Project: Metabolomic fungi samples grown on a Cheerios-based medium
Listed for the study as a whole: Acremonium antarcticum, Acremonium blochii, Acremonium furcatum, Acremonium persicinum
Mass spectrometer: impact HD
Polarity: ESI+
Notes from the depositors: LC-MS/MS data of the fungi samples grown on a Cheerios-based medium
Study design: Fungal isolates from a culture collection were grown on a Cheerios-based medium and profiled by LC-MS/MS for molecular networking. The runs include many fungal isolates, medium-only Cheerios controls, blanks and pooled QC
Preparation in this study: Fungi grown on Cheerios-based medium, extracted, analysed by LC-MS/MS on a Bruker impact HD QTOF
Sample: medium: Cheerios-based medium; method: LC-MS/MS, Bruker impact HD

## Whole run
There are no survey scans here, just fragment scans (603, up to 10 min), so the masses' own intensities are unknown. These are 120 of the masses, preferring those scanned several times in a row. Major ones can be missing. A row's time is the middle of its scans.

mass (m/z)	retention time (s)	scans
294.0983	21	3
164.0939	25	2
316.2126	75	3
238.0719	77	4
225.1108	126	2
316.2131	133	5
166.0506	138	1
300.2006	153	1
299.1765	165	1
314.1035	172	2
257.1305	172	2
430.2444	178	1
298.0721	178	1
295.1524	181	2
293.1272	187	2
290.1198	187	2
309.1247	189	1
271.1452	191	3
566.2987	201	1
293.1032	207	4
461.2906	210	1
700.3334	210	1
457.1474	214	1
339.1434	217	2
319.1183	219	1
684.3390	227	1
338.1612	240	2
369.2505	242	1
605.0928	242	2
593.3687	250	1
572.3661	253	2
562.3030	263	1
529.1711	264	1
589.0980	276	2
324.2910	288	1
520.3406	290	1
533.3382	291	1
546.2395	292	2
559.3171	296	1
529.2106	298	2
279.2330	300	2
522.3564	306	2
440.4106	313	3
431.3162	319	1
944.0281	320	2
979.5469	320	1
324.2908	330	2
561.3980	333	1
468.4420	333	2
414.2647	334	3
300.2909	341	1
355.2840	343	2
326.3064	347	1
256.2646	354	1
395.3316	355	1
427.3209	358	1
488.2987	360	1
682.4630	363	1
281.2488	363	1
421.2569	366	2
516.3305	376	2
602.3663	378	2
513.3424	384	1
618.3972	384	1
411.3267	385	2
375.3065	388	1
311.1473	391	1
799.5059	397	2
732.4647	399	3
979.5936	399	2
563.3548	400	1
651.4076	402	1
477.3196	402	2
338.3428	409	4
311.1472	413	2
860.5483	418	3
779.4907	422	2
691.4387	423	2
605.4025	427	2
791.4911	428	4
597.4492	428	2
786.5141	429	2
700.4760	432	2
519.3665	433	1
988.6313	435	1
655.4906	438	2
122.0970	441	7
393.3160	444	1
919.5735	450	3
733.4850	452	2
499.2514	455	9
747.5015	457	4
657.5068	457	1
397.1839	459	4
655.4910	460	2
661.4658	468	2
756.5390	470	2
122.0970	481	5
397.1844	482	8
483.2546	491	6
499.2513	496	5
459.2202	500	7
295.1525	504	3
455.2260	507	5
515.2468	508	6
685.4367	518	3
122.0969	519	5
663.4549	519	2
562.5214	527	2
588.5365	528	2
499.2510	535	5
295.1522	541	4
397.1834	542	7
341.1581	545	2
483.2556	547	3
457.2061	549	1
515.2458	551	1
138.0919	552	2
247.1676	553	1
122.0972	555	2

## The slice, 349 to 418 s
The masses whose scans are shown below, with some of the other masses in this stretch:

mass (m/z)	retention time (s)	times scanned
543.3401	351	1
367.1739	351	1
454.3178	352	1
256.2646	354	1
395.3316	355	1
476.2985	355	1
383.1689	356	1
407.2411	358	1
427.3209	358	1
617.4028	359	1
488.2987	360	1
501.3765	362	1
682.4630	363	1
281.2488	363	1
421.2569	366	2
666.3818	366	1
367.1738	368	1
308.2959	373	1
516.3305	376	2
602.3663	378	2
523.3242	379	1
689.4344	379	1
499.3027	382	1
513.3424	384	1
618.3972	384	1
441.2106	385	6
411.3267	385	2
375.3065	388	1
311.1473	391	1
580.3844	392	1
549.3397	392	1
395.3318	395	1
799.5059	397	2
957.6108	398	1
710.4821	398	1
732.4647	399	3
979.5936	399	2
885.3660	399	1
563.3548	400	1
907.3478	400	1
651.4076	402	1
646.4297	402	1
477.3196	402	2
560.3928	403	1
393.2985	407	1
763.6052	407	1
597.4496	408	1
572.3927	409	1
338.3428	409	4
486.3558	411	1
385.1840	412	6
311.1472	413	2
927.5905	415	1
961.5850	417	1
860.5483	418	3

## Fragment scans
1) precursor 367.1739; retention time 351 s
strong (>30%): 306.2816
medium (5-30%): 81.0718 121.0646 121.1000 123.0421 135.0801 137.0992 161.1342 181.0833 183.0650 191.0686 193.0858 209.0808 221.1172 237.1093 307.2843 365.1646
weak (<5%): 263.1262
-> Best ion formula, uncertain: C17H28NaO7+. The call may need more than this one scan. Some main peaks are unassigned, so the spectrum may be mixed.

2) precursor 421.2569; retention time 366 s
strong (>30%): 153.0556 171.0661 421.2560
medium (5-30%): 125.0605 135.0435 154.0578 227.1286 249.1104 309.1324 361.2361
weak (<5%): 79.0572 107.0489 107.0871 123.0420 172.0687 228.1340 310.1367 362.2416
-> Best ion formula, uncertain: C22H38NaO6+. (p = 0.66).
Fragment ions: 421.2560 C22H38NaO6+ precursor; 361.2361 C20H34NaO4+ (C2H4O2 lost); 309.1324 C14H22NaO6+ (C8H16 lost); 249.1104 C12H18NaO4+ (C10H20O2 lost); 227.1286 C12H19O4+ (C10H19NaO2 lost); 171.0661 C8H11O4+; 153.0556 C8H9O3+; 135.0435 C6H8NaO2+; 125.0605 C7H9O2+

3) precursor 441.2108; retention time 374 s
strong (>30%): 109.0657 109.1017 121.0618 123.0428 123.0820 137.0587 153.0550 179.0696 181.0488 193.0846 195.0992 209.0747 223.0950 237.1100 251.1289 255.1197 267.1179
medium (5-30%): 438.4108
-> Best ion formula, uncertain: C20H34NaO9+. (p = 0.59).
Fragment ions: 251.1289 C14H19O4+; 237.1100 C11H18NaO4+; 223.0950 C10H16NaO4+; 195.0992 C9H16NaO3+; 193.0846 C9H14NaO3+; 181.0488 C7H10NaO4+; 179.0696 C8H12NaO3+; 153.0550 C8H9O3+; 137.0587 C6H10NaO2+; 123.0820 C8H11O+; 109.1017 C8H13+; 109.0657 C7H9O+

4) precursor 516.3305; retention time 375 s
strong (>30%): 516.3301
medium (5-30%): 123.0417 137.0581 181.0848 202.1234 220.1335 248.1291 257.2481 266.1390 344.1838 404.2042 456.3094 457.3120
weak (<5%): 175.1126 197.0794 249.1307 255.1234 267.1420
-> Ion C28H47NNaO6+, likely [M+Na]+ of C28H47NO6; structure open. (p = 0.91).
Fragment ions: 516.3301 C28H47NNaO6+ precursor; 456.3094 C26H43NNaO4+ (C2H4O2 lost); 404.2042 C20H31NNaO6+ (C8H16 lost); 344.1838 C18H27NNaO4+ (C10H20O2 lost); 257.2481 C16H33O2+; 248.1291 C14H18NO3+; 202.1234 C13H16NO+; 197.0794 C8H14NaO4+; 181.0848 C8H14NaO3+; 175.1126 C12H15O+; 137.0581 C6H10NaO2+

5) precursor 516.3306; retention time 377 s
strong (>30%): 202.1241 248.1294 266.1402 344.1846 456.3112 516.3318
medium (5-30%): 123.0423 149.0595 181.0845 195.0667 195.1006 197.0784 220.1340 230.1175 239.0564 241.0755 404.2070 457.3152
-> Ion C28H47NNaO6+, likely [M+Na]+ of C28H47NO6; structure open. (p = 0.88).
Fragment ions: 516.3318 C28H47NNaO6+ precursor; 456.3112 C26H43NNaO4+ (C2H4O2 lost); 404.2070 C20H31NNaO6+ (C8H16 lost); 344.1846 C18H27NNaO4+ (C10H20O2 lost); 266.1402 C14H20NO4+; 248.1294 C14H18NO3+; 239.0564 C11H11O6+; 220.1340 C13H18NO2+; 202.1241 C13H16NO+; 197.0784 C8H14NaO4+; 195.1006 C9H16NaO3+; 195.0667 C10H11O4+; 181.0845 C8H14NaO3+; 149.0595 C9H9O2+

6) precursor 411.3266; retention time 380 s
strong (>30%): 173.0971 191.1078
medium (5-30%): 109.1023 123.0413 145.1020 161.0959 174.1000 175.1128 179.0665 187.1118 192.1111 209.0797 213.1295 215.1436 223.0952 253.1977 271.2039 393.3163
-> The ion is C28H43O2+. (p = 0.99).
Fragment ions: 393.3163 C28H41O+ (H2O lost); 253.1977 C19H25+ (C9H18O2 lost); 215.1436 C15H19O+ (C13H24O lost); 213.1295 C15H17O+ (C13H26O lost); 191.1078 C12H15O2+; 187.1118 C13H15O+; 175.1128 C12H15O+; 173.0971 C12H13O+; 145.1020 C11H13+; 109.1023 C8H13+

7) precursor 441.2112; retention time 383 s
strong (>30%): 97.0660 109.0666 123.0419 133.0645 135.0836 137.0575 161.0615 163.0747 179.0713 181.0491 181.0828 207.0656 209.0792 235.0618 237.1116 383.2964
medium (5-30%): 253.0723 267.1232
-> Ion C20H34NaO9+, likely [M+Na]+ of C20H34O9; structure open. This scan alone may not settle the call. (p = 0.75).
Fragment ions: 237.1116 C11H18NaO4+; 235.0618 C12H11O5+; 207.0656 C11H11O4+; 181.0491 C7H10NaO4+; 179.0713 C10H11O3+; 163.0747 C8H12NaO2+; 161.0615 C10H9O2+; 137.0575 C6H10NaO2+; 97.0660 C6H9O+

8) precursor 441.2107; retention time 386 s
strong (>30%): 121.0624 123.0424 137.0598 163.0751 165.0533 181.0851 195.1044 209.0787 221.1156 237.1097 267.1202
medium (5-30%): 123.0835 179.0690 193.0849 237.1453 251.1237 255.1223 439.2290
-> Ion C20H34NaO9+, likely [M+Na]+ of C20H34O9; structure open. This scan alone may not settle the call. (p = 0.81).
Fragment ions: 267.1202 C12H20NaO5+ (C8H14O4 lost); 255.1223 C11H20NaO5+ (C9H14O4 lost); 237.1097 C11H18NaO4+; 221.1156 C11H18NaO3+; 193.0849 C9H14NaO3+; 181.0851 C8H14NaO3+; 179.0690 C8H12NaO3+; 165.0533 C7H10NaO3+; 137.0598 C8H9O2+; 121.0624 C6H10NaO+

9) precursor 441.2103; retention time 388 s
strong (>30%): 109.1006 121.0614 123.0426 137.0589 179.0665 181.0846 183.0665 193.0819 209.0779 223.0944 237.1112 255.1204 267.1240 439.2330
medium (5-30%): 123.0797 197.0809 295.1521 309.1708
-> Ion C20H34NaO9+, likely [M+Na]+ of C20H34O9; structure open. This scan alone may not settle the call. (p = 0.81).
Fragment ions: 295.1521 C14H24NaO5+ (C6H10O4 lost); 267.1240 C14H19O5+; 255.1204 C11H20NaO5+ (C9H14O4 lost); 237.1112 C11H18NaO4+; 223.0944 C10H16NaO4+; 183.0665 C9H11O4+; 181.0846 C8H14NaO3+; 137.0589 C6H10NaO2+; 123.0797 C6H12NaO+

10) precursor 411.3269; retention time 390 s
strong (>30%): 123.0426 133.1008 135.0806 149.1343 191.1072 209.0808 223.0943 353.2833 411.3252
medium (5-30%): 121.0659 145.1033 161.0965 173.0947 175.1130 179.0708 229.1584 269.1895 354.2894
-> The ion is C28H43O2+. This scan alone may not settle the call.

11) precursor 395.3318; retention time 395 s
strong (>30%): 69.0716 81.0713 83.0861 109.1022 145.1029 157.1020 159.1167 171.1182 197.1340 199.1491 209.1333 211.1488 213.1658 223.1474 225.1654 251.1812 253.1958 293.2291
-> The ion is C28H43O+. (p = 1.00). Likely class: Steroids and steroid derivatives.
Fragment ions: 293.2291 C22H29+ (C6H14O lost); 253.1958 C19H25+ (C9H18O lost); 251.1812 C19H23+ (C9H20O lost); 225.1654 C17H21+ (C11H22O lost); 213.1658 C16H21+ (C12H22O lost); 211.1488 C16H19+ (C12H24O lost); 209.1333 C16H17+ (C12H26O lost); 199.1491 C15H19+ (C13H24O lost); 197.1340 C15H17+ (C13H26O lost); 171.1182 C13H15+; 159.1167 C12H15+; 157.1020 C12H13+; 145.1029 C11H13+; 109.1022 C8H13+; 83.0861 C6H11+; 81.0713 C6H9+
Structure candidates, most likely first: Cerevisterol, CC(C)C(C)C=CC(C)C1CCC2C3=CC(O)C4(O)CC(O)CCC4(C)C3CCC21C as [M+H-2H2O]+: 15%; ergosta-5,7,22,24(28)-tetraen-3beta-ol, C=C(C=CC(C)C1CCC2C3=CC=C4CC(O)CCC4(C)C3CCC21C)C(C)C as [M+H]+: 14%; 2beta,3beta,12alpha-trihydroxyergosta-7,22-diene, CC(C)C(C)C=CC(C)C1CCC2C3=CCC4CC(O)C(O)CC4(C)C3CC(O)C21C as [M+H-2H2O]+: 6%; other: 65%

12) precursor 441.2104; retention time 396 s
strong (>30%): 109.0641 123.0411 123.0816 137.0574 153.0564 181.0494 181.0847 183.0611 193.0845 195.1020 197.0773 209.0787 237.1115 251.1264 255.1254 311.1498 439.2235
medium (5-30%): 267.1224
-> Ion C20H34NaO9+, likely [M+Na]+ of C20H34O9; structure open. This scan alone may not settle the call. (p = 0.79).
Fragment ions: 267.1224 C12H20NaO5+ (C8H14O4 lost); 255.1254 C13H19O5+ (C7H15NaO4 lost); 251.1264 C12H20NaO4+ (C8H14O5 lost); 237.1115 C11H18NaO4+; 195.1020 C11H15O3+; 193.0845 C9H14NaO3+; 181.0847 C8H14NaO3+; 153.0564 C8H9O3+; 137.0574 C6H10NaO2+; 123.0816 C8H11O+; 109.0641 C5H10NaO+

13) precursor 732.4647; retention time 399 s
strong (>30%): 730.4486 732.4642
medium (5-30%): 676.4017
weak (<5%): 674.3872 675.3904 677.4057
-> Ranked ion formulas (unconfirmed): C41H67NO8P+, score 0.16. Mass differences fit C4H8 to 676.4017.

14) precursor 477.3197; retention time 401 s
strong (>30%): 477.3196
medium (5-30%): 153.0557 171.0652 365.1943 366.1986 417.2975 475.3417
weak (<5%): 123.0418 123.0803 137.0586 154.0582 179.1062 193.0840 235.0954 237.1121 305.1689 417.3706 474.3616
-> Ion C26H46NaO6+, likely [M+Na]+ of C26H46O6; structure open. This scan alone may not settle the call. (p = 0.84).
Fragment ions: 477.3196 C26H46NaO6+ precursor; 417.2975 C24H42NaO4+ (C2H4O2 lost); 365.1943 C18H30NaO6+ (C8H16 lost); 235.0954 C11H16NaO4+; 193.0840 C9H14NaO3+; 179.1062 C9H16NaO2+; 171.0652 C8H11O4+; 153.0557 C8H9O3+; 137.0586 C6H10NaO2+; 123.0803 C8H11O+

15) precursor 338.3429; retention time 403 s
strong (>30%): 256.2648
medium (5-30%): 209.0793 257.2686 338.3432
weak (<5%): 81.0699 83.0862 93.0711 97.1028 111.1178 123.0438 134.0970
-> Ion C22H44NO+, likely [M+H]+ of C22H43NO; structure open. (p = 0.81).
Fragment ions: 338.3432 C22H44NO+ precursor; 256.2648 C16H34NO+ (C6H10 lost); 93.0711 C7H9+; 83.0862 C6H11+
Structure candidates for C22H43NO [M+H]+, most likely first: N-cyclohexylhexadecanamide, CCCCCCCCCCCCCCCC(=O)NC1CCCCC1: 41%; other: 59%

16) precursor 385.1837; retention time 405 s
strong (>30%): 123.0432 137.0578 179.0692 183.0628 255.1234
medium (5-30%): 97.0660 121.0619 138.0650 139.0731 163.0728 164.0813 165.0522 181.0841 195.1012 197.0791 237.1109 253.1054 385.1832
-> Low-mass fragments fit 97.0660 C6H9O+.

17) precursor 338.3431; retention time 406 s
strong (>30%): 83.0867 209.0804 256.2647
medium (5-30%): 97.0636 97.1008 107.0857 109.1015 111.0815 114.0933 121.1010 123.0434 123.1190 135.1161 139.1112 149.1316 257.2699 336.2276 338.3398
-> The ion is C22H44NO+.

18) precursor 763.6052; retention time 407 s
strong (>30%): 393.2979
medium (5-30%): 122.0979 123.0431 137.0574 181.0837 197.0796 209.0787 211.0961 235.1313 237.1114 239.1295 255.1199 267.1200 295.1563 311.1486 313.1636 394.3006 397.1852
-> [2M+Na]+ of C22H42O4; a weak lead is Di(2-ethylhexyl) adipate, CCCCC(CC)COC(=O)CCCCC(=O)OCC(CC)CCCC or something close to it. This ion alone may not settle the call. (p = 0.57).
Fragment ions: 397.1852 C18H30NaO8+; 393.2979 C22H42NaO4+; 313.1636 C14H26NaO6+; 311.1486 C14H24NaO6+; 295.1563 C16H23O5+; 239.1295 C13H19O4+; 237.1114 C11H18NaO4+; 235.1313 C12H20NaO3+; 211.0961 C9H16NaO4+; 197.0796 C8H14NaO4+; 181.0837 C8H14NaO3+; 137.0574 C6H10NaO2+

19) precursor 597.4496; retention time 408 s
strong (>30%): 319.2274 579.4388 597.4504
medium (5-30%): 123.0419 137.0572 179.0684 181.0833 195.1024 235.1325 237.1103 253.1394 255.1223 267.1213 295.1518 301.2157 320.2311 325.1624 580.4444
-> Best ion formula, uncertain: C36H62NaO5+. This ion alone may not settle the call. (p = 0.74).
Fragment ions: 597.4504 C36H62NaO5+ precursor; 579.4388 C36H60NaO4+ (H2O lost); 301.2157 C18H30NaO2+; 267.1213 C12H20NaO5+; 255.1223 C11H20NaO5+; 237.1103 C11H18NaO4+; 235.1325 C12H20NaO3+; 195.1024 C11H15O3+; 179.0684 C8H12NaO3+; 137.0572 C6H10NaO2+

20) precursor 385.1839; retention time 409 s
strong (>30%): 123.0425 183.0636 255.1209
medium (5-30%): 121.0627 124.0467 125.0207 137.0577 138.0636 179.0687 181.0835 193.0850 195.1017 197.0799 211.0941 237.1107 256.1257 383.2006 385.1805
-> Best ion formula, uncertain: C17H30NaO8+. (p = 0.60).
Fragment ions: 255.1209 C11H20NaO5+ (C6H10O3 lost); 237.1107 C11H18NaO4+ (C6H12O4 lost); 211.0941 C9H16NaO4+ (C8H14O4 lost); 197.0799 C8H14NaO4+ (C9H16O4 lost); 193.0850 C9H14NaO3+ (C8H16O5 lost); 183.0636 C7H12NaO4+; 181.0835 C8H14NaO3+; 179.0687 C8H12NaO3+; 137.0577 C6H10NaO2+; 125.0207 C4H6NaO3+; 121.0627 C6H10NaO+

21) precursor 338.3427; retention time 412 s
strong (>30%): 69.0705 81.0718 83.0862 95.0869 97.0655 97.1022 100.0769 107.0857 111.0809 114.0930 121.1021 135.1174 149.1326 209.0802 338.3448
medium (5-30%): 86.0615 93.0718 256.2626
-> The ion is C22H44NO+. (p = 1.00). Likely class: Fatty Acyls.
Fragment ions: 338.3448 C22H44NO+ precursor; 149.1326 C11H17+; 135.1174 C10H15+; 121.1021 C9H13+; 114.0930 C6H12NO+; 111.0809 C7H11O+; 107.0857 C8H11+; 100.0769 C5H10NO+; 97.1022 C7H13+; 97.0655 C6H9O+; 95.0869 C7H11+; 86.0615 C4H8NO+; 83.0862 C6H11+; 69.0705 C5H9+

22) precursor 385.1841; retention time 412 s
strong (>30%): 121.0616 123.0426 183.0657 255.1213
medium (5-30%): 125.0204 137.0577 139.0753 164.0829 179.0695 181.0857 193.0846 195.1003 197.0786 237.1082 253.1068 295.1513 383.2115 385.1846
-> Best ion formula, uncertain: C17H30NaO8+. (p = 0.60).
Fragment ions: 385.1846 C17H30NaO8+ precursor; 255.1213 C11H20NaO5+ (C6H10O3 lost); 253.1068 C11H18NaO5+ (C6H12O3 lost); 197.0786 C8H14NaO4+ (C9H16O4 lost); 195.1003 C9H16NaO3+ (C8H14O5 lost); 193.0846 C9H14NaO3+ (C8H16O5 lost); 183.0657 C9H11O4+; 181.0857 C8H14NaO3+; 179.0695 C8H12NaO3+; 139.0753 C8H11O2+; 137.0577 C6H10NaO2+

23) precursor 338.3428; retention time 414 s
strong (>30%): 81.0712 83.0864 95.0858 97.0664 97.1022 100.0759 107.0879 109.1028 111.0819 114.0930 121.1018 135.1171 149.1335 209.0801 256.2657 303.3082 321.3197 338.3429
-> The ion is C22H44NO+. (p = 1.00).
Fragment ions: 338.3429 C22H44NO+ precursor; 303.3082 C22H39+ (H2O + NH3 lost); 256.2657 C16H34NO+ (C6H10 lost); 149.1335 C11H17+; 135.1171 C10H15+; 121.1018 C9H13+; 114.0930 C6H12NO+; 111.0819 C7H11O+; 109.1028 C8H13+; 100.0759 C5H10NO+; 97.1022 C7H13+; 97.0664 C6H9O+; 95.0858 C7H11+; 83.0864 C6H11+; 81.0712 C6H9+

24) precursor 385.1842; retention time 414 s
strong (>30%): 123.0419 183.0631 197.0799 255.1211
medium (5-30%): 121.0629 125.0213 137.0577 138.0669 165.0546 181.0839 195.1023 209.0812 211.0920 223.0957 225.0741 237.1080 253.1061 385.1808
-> Best ion formula, uncertain: C17H30NaO8+. (p = 0.60).
Fragment ions: 255.1211 C11H20NaO5+ (C6H10O3 lost); 253.1061 C11H18NaO5+ (C6H12O3 lost); 225.0741 C9H14NaO5+ (C8H16O3 lost); 223.0957 C10H16NaO4+ (C7H14O4 lost); 197.0799 C8H14NaO4+ (C9H16O4 lost); 195.1023 C11H15O3+; 183.0631 C7H12NaO4+; 181.0839 C8H14NaO3+; 165.0546 C9H9O3+; 137.0577 C6H10NaO2+; 125.0213 C4H6NaO3+; 121.0629 C6H10NaO+

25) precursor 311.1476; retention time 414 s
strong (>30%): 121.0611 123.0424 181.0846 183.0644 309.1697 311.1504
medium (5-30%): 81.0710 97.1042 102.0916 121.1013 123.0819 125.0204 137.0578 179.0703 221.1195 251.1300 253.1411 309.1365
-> Ion C14H24NaO6+, likely [M+Na]+ of C14H24O6; structure open. This scan alone may not settle the call. (p = 0.81).
Fragment ions: 311.1504 C14H24NaO6+ precursor; 253.1411 C12H22NaO4+ (C2H2O2 lost); 251.1300 C14H19O4+; 221.1195 C13H17O3+; 183.0644 C7H12NaO4+ (C7H12O2 lost); 181.0846 C8H14NaO3+ (C6H10O3 lost); 137.0578 C6H10NaO2+ (C8H14O4 lost); 123.0819 C8H11O+ (C6H13NaO5 lost); 121.1013 C9H13+ (C5H11NaO6 lost); 81.0710 C6H9+

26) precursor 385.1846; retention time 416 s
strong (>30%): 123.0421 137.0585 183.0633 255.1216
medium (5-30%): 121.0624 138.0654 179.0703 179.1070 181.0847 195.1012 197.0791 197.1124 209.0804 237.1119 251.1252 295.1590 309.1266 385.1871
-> Best ion formula, uncertain: C17H30NaO8+. (p = 0.60).
Fragment ions: 385.1871 C17H30NaO8+ precursor; 255.1216 C11H20NaO5+ (C6H10O3 lost); 251.1252 C12H20NaO4+ (C5H10O4 lost); 237.1119 C11H18NaO4+ (C6H12O4 lost); 197.0791 C8H14NaO4+ (C9H16O4 lost); 195.1012 C9H16NaO3+ (C8H14O5 lost); 183.0633 C7H12NaO4+; 181.0847 C8H14NaO3+; 179.1070 C11H15O2+; 179.0703 C10H11O3+; 137.0585 C6H10NaO2+; 121.0624 C6H10NaO+

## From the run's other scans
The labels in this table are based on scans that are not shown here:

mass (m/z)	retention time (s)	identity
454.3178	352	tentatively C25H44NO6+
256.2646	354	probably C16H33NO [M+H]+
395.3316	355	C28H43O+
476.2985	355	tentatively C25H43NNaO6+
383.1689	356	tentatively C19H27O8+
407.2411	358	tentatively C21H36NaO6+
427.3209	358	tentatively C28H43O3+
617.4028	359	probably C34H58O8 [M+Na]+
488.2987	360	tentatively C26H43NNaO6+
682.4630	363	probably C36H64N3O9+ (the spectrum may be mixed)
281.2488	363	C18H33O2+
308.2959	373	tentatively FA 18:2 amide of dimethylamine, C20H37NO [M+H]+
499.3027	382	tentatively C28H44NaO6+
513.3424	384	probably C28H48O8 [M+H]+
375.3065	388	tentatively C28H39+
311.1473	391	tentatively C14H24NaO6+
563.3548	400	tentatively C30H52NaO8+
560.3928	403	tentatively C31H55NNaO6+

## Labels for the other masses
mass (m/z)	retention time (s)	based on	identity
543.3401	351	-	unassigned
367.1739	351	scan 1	tentatively C17H28NaO7+ (the spectrum may be mixed)
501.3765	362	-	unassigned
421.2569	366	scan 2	tentatively C22H38NaO6+
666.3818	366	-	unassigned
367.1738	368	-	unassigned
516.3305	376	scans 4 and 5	probably C28H47NO6 [M+Na]+
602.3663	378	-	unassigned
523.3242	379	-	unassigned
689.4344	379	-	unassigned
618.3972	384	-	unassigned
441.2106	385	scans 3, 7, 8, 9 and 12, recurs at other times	probably C20H34O9 [M+Na]+ (perhaps background, or a peak's tail)
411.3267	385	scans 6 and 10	C28H43O2+
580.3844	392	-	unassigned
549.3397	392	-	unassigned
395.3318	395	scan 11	C28H43O+
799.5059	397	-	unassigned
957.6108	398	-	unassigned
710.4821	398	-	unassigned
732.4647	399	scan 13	unassigned
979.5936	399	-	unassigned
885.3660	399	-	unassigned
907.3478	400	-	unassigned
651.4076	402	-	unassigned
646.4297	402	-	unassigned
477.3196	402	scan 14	probably C26H46O6 [M+Na]+
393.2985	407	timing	probably [M+Na]+ of the molecule that gives 763.6052 (tentatively Di(2-ethylhexyl) adipate or an isomer), usually a lab contaminant
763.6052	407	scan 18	tentatively Di(2-ethylhexyl) adipate or an isomer, C22H42O4 [2M+Na]+, usually a lab contaminant
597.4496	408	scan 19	tentatively C36H62NaO5+
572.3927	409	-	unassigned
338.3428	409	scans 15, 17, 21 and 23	probably C22H43NO [M+H]+
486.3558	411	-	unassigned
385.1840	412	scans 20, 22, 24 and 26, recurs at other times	tentatively C17H30NaO8+ (perhaps background, or a peak's tail)
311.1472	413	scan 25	probably C14H24O6 [M+Na]+
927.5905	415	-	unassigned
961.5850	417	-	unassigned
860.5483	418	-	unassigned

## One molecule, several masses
- At 407 s, 2 masses probably come from one molecule, tentatively Di(2-ethylhexyl) adipate or an isomer (C22H42O4), usually a lab contaminant: 763.6052 [2M+Na]+ and 393.2985 [M+Na]+.